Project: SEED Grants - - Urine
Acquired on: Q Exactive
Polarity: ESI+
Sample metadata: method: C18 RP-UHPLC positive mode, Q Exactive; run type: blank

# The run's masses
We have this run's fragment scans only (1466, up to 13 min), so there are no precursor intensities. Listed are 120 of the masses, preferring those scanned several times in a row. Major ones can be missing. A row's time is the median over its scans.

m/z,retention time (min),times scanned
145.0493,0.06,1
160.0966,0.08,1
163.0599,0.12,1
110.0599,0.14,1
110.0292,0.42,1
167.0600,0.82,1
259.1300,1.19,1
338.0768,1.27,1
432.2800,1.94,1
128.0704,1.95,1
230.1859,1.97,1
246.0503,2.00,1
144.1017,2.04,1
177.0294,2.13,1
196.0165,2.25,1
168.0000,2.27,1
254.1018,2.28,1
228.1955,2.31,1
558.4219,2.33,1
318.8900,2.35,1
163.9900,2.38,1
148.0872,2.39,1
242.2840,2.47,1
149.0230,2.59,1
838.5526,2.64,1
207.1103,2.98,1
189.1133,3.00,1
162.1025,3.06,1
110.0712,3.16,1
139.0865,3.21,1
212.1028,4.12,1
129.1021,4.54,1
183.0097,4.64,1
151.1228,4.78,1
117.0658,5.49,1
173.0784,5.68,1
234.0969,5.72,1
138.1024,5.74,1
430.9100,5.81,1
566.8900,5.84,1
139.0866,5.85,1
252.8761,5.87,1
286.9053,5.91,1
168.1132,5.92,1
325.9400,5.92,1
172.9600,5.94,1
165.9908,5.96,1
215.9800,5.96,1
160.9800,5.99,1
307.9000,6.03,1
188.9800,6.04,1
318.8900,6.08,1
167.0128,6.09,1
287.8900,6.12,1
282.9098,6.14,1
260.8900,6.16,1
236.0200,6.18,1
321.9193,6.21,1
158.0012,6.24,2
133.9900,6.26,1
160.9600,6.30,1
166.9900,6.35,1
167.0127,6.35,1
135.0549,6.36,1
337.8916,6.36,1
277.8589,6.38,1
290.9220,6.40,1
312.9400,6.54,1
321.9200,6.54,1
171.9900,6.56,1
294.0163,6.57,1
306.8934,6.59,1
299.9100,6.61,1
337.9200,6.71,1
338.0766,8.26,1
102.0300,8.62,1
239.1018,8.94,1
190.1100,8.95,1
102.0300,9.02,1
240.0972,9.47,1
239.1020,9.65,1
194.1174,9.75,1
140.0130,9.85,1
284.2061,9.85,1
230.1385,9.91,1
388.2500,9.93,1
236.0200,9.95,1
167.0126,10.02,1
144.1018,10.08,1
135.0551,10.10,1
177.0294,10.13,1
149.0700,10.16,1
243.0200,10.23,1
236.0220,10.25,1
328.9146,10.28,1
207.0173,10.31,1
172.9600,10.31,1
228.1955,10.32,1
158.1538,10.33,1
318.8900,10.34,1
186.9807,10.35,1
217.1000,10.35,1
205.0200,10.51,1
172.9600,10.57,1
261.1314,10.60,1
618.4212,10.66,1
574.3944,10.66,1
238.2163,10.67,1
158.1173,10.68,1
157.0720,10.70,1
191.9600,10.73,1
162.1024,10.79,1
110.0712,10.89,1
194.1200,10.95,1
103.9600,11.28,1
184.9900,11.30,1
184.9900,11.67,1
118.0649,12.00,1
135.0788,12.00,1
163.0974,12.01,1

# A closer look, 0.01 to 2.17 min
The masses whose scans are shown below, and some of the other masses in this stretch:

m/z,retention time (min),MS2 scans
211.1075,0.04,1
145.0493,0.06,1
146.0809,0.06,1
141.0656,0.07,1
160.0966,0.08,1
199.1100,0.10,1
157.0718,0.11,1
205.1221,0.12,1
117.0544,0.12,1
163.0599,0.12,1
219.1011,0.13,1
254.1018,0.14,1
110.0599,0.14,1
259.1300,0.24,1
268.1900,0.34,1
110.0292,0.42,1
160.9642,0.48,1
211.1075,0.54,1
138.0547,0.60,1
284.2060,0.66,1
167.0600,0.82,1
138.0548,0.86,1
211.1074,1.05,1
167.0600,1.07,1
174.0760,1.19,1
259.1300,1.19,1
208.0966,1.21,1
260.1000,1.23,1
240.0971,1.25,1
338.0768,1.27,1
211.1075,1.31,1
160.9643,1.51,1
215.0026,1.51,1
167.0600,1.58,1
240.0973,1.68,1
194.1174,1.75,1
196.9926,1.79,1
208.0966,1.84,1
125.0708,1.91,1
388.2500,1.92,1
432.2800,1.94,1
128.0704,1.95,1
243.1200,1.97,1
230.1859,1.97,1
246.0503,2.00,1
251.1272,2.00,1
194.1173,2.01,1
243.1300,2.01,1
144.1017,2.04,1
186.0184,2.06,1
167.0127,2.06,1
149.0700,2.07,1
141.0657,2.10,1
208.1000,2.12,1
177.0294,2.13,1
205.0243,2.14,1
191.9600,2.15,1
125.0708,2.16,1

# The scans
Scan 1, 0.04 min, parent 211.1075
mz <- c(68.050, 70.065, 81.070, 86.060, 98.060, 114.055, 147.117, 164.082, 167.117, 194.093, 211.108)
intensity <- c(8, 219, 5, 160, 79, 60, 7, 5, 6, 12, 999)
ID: Ion C10H15N2O3+, likely [M+H]+ of C10H14N2O3; structure open.
Assigned peaks:
  211.108 = precursor
  114.055 = C5H8NO2+
  98.060 = C5H8NO+
  86.060 = C4H8NO+
  70.065 = C4H8N+
Candidates for C10H14N2O3 [M+H]+, with the chance of each:
  Cyclic-Pro-hyp, O=C1C2CC(O)CN2C(=O)C2CCCN12: 0.38
  other: 0.62

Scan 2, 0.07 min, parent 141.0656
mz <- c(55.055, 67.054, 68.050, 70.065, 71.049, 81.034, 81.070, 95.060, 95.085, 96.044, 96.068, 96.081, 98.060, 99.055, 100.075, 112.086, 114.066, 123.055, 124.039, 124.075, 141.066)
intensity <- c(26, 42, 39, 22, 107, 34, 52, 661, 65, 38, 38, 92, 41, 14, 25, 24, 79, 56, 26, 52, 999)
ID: Ion C6H9N2O2+, likely [M+H]+ of C6H8N2O2; structure open.
Assigned peaks:
  141.066 = precursor
  123.055 = C6H7N2O+
  98.060 = C5H8NO+
  96.044 = C5H6NO+
  95.060 = C5H7N2+
  81.034 = C5H5O+
  71.049 = C4H7O+
  68.050 = C4H6N+
  67.054 = C5H7+

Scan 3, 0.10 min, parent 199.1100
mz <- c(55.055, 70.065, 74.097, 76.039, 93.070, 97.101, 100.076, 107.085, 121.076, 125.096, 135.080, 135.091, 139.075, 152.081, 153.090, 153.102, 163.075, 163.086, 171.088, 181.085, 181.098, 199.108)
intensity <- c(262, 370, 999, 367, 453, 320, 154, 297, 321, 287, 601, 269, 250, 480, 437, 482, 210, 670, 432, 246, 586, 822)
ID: Ion formula C9H15N2O3+; adduct and structure open.
Assigned peaks:
  199.108 = precursor
  181.098 = C9H13N2O2+
  163.086 = C9H11N2O+
  153.102 = C8H13N2O+
  139.075 = C8H11O2+
  135.091 = C8H11N2+
  125.096 = C8H13O+
  121.076 = C7H9N2+
  107.085 = C8H11+
  100.076 = C5H10NO+
  97.101 = C7H13+
  93.070 = C7H9+
  76.039 = C2H6NO2+
  74.097 = C4H12N+
  70.065 = C4H8N+
  55.055 = C4H7+

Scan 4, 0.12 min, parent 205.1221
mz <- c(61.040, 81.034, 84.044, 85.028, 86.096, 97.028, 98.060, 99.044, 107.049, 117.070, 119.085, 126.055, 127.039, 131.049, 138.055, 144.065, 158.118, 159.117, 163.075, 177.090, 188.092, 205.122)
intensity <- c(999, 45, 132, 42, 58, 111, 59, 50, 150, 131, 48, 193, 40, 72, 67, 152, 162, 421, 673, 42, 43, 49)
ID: Ion formula C13H17O2+; adduct and structure open. Much of the strong signal is not assigned to this ion.

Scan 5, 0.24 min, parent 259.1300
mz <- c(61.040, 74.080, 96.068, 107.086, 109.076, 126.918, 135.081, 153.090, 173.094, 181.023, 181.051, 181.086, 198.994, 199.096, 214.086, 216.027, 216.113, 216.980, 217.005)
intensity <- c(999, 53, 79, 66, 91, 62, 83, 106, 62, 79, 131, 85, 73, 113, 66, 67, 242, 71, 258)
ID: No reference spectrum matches. Tentative formulas, best first: C12H15N6O+ 0.53. Assuming C12H15N6O+: fragments: 109.076 C6H9N2+, 107.086 C8H11+.

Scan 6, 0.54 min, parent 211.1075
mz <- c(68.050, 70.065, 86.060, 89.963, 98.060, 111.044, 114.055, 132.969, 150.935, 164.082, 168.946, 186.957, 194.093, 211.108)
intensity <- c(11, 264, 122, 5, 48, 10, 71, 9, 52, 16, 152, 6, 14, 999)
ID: Ion C10H15N2O3+, likely [M+H]+ of C10H14N2O3; structure open.
Assigned peaks:
  211.108 = precursor
  114.055 = C5H8NO2+
  98.060 = C5H8NO+
  86.060 = C4H8NO+
  70.065 = C4H8N+
  68.050 = C4H6N+
Candidates for C10H14N2O3 [M+H]+, with the chance of each:
  Cyclic-Pro-hyp, O=C1C2CC(O)CN2C(=O)C2CCCN12: 0.38
  other: 0.62

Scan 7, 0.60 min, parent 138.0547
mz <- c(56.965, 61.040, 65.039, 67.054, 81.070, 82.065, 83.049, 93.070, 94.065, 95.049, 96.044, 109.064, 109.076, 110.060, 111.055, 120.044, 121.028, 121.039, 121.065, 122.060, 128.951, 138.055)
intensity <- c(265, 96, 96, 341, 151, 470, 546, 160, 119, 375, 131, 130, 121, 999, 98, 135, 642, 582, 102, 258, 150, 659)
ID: Ion formula C7H8NO2+; adduct and structure open.
Assigned peaks:
  138.055 = precursor
  121.028 = C7H5O2+
  120.044 = C7H6NO+
  110.060 = C6H8NO+
  96.044 = C5H6NO+
  95.049 = C6H7O+
  94.065 = C6H8N+
  83.049 = C5H7O+
  82.065 = C5H8N+
  67.054 = C5H7+
  65.039 = C5H5+

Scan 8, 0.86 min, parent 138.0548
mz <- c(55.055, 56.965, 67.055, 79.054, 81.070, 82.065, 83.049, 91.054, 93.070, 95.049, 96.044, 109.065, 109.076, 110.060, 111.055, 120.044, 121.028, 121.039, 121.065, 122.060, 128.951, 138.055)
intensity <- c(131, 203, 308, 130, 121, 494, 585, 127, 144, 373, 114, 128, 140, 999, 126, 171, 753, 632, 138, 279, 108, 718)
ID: Ion formula C7H8NO2+; adduct and structure open.
Assigned peaks:
  138.055 = precursor
  121.028 = C7H5O2+
  120.044 = C7H6NO+
  110.060 = C6H8NO+
  96.044 = C5H6NO+
  95.049 = C6H7O+
  83.049 = C5H7O+
  82.065 = C5H8N+
  79.054 = C6H7+
  67.055 = C5H7+
  55.055 = C4H7+

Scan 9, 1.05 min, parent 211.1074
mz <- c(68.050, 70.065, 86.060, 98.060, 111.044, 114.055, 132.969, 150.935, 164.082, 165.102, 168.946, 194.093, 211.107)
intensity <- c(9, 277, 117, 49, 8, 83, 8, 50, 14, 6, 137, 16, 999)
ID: Ion C10H15N2O3+, likely [M+H]+ of C10H14N2O3; structure open. Likely class: Carboxylic acids and derivatives.
Assigned peaks:
  211.107 = precursor
  114.055 = C5H8NO2+
  98.060 = C5H8NO+
  86.060 = C4H8NO+
  70.065 = C4H8N+
Candidates for C10H14N2O3 [M+H]+, with the chance of each:
  Cyclic-Pro-hyp, O=C1C2CC(O)CN2C(=O)C2CCCN12: 0.38
  other: 0.62

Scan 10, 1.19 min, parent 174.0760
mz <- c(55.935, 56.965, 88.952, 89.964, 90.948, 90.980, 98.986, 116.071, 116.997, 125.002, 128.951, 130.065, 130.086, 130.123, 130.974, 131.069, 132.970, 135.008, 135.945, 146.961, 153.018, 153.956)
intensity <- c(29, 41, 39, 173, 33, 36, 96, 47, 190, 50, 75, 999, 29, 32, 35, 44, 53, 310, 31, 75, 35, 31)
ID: Best ion formula, uncertain: C7H12NO4+. Another ion of the same compound would help confirm this. Much of the strong signal is not assigned to this ion.

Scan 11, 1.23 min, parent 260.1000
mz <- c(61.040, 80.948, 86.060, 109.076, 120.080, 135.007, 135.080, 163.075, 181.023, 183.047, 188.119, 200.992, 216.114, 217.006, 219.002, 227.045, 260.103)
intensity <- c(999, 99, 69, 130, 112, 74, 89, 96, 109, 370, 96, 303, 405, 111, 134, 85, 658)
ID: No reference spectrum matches. Formula: undetermined. Small ions: 120.080 C8H10N+, 109.076 C6H9N2+, 86.060 C4H8NO+.

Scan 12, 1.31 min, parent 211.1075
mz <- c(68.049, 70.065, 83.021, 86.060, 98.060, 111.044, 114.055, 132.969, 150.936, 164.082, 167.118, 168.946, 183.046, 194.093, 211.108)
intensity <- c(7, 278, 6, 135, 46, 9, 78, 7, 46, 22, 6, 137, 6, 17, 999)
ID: Ion C10H15N2O3+, likely [M+H]+ of C10H14N2O3; structure open. Likely class: Carboxylic acids and derivatives.
Assigned peaks:
  211.108 = precursor
  114.055 = C5H8NO2+
  98.060 = C5H8NO+
  86.060 = C4H8NO+
  70.065 = C4H8N+
Candidates for C10H14N2O3 [M+H]+, with the chance of each:
  Cyclic-Pro-hyp, O=C1C2CC(O)CN2C(=O)C2CCCN12: 0.38
  other: 0.62

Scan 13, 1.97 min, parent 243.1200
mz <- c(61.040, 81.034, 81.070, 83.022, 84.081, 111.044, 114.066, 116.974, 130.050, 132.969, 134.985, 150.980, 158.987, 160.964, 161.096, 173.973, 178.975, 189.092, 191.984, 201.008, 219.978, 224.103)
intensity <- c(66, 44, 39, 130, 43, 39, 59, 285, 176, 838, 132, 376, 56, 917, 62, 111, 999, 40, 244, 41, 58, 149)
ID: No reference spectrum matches. Formula: undetermined. Small ions: 114.066 C4H8N3O+.

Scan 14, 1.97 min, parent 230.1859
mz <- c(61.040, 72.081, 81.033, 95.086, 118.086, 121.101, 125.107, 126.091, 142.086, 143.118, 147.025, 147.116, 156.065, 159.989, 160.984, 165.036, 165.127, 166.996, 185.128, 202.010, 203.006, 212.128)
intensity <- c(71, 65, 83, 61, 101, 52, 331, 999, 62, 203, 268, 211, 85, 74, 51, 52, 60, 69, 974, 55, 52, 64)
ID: Best ion formula, uncertain: C11H24N3O2+.
Assigned peaks:
  185.128 = C9H17N2O2+
  143.118 = C7H15N2O+
  142.086 = C7H12NO2+
  126.091 = C7H12NO+
  125.107 = C7H13N2+
  121.101 = C9H13+
  118.086 = C5H12NO2+
  95.086 = C7H11+
  81.033 = C5H5O+
  72.081 = C4H10N+

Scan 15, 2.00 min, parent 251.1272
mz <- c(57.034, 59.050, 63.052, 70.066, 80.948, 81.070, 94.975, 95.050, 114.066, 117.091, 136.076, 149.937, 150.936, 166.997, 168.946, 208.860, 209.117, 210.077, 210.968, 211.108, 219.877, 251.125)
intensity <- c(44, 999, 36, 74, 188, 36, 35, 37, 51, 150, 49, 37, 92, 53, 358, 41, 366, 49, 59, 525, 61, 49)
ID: Best ion formula, uncertain: C14H19O4+. This spectrum alone may not be enough to confirm it.
Assigned peaks:
  251.125 = precursor
  209.117 = C12H17O3+
  117.091 = C6H13O2+
  59.050 = C3H7O+
  57.034 = C3H5O+

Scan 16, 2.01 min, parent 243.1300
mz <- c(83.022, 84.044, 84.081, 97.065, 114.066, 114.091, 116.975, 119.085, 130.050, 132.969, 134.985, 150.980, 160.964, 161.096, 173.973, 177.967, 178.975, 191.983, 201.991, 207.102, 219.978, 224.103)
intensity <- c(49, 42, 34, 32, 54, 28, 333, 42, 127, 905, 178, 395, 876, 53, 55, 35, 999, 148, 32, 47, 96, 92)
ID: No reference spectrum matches. Formula: undetermined.

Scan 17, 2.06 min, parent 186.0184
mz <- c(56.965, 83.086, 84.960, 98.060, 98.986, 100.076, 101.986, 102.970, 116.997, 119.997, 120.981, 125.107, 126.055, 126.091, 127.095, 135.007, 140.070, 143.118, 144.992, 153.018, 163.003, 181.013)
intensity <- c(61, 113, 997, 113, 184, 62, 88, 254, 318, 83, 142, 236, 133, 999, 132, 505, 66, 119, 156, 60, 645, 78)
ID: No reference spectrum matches. Formula: undetermined.

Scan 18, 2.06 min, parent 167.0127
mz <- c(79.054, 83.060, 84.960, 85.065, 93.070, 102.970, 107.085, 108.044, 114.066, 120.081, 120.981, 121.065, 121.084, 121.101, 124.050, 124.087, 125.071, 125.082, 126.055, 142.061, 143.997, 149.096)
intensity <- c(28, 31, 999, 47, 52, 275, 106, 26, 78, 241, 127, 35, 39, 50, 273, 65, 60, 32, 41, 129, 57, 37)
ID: Likely inorganic or metal-containing ion. This scan alone may not settle the call.

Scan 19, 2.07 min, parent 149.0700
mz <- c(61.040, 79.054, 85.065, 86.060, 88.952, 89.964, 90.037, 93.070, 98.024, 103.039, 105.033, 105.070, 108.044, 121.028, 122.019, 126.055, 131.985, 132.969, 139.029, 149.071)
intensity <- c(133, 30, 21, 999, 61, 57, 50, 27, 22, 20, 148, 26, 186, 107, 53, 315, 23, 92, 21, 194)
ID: Best ion formula, uncertain: C8H9N2O+.

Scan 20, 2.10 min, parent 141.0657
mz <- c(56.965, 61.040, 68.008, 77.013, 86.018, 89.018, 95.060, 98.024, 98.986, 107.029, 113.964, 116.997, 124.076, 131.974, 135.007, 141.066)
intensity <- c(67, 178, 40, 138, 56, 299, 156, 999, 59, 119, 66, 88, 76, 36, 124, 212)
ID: Ion C6H9N2O2+, likely [M+H]+ of C6H8N2O2; structure open.
Assigned peaks:
  141.066 = precursor
  98.024 = C4H4NO2+
  95.060 = C5H7N2+
  77.013 = C4HN2+

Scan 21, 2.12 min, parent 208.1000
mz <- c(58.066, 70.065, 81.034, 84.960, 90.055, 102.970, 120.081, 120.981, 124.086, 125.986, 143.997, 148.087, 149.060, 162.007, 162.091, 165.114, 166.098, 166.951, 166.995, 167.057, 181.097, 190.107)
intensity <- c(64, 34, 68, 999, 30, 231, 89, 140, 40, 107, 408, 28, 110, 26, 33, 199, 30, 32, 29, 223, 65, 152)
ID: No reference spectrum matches. Formula: undetermined. Small ions: 58.066 C3H8N+.

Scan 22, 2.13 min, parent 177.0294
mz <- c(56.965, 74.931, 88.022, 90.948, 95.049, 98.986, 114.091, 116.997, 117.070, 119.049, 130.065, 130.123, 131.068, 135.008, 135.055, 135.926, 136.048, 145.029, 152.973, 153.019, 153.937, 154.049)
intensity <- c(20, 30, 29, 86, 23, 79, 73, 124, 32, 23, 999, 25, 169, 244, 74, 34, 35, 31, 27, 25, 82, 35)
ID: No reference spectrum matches. Formula: undetermined.

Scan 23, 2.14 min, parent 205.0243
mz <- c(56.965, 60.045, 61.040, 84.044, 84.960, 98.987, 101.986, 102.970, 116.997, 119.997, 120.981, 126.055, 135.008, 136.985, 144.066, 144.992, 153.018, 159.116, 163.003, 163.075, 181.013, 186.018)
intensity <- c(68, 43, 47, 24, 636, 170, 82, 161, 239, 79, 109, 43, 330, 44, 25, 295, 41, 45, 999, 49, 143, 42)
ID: Reads as calcium adduct ion (CaC3H9N4O4+).

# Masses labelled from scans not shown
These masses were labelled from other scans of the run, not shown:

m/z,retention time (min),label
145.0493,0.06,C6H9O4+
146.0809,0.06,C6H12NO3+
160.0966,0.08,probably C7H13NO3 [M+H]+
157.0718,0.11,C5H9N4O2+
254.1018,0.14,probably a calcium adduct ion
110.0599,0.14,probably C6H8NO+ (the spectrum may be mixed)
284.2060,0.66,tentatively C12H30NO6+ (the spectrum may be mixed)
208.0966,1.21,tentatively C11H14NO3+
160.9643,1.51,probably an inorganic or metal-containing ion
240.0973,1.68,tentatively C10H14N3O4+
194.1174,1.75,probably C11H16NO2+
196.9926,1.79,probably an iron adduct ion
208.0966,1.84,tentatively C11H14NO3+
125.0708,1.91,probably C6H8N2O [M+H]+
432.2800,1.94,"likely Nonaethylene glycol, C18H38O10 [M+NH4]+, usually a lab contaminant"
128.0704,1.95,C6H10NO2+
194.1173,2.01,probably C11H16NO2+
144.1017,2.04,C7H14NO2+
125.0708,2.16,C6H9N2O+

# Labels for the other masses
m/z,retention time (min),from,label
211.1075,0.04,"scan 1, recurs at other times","probably C10H14N2O3 [M+H]+ (perhaps background, or a peak's tail)"
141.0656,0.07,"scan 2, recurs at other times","probably C6H8N2O2 [M+H]+ (perhaps background, or a peak's tail)"
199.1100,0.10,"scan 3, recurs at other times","C9H15N2O3+ (perhaps background, or a peak's tail)"
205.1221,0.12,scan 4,probably C13H17O2+ (the spectrum may be mixed)
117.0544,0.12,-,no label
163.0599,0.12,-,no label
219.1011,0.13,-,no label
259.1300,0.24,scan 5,no label
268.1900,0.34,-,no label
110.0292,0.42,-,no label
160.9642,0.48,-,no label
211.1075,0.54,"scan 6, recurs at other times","probably C10H14N2O3 [M+H]+ (perhaps background, or a peak's tail)"
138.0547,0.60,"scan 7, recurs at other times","C7H8NO2+ (perhaps background, or a peak's tail)"
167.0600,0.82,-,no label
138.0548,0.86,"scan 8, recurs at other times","C7H8NO2+ (perhaps background, or a peak's tail)"
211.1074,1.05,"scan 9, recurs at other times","probably C10H14N2O3 [M+H]+ (perhaps background, or a peak's tail)"
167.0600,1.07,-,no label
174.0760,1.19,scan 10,tentatively C7H12NO4+ (the spectrum may be mixed)
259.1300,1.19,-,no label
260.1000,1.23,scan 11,no label
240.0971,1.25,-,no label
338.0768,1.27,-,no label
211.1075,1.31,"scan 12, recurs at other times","probably C10H14N2O3 [M+H]+ (perhaps background, or a peak's tail)"
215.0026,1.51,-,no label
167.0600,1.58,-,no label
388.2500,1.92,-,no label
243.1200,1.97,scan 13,no label
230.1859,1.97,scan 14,tentatively C11H24N3O2+
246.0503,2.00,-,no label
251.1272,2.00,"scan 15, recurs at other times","tentatively C14H19O4+ (perhaps background, or a peak's tail)"
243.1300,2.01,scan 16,no label
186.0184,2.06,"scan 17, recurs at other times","no label (perhaps background, or a peak's tail)"
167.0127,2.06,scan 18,probably an inorganic or metal-containing ion
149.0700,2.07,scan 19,tentatively C8H9N2O+
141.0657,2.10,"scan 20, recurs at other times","probably C6H8N2O2 [M+H]+ (perhaps background, or a peak's tail)"
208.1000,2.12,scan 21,no label
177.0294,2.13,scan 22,no label
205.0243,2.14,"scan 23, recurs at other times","probably a calcium adduct ion (perhaps background, or a peak's tail)"
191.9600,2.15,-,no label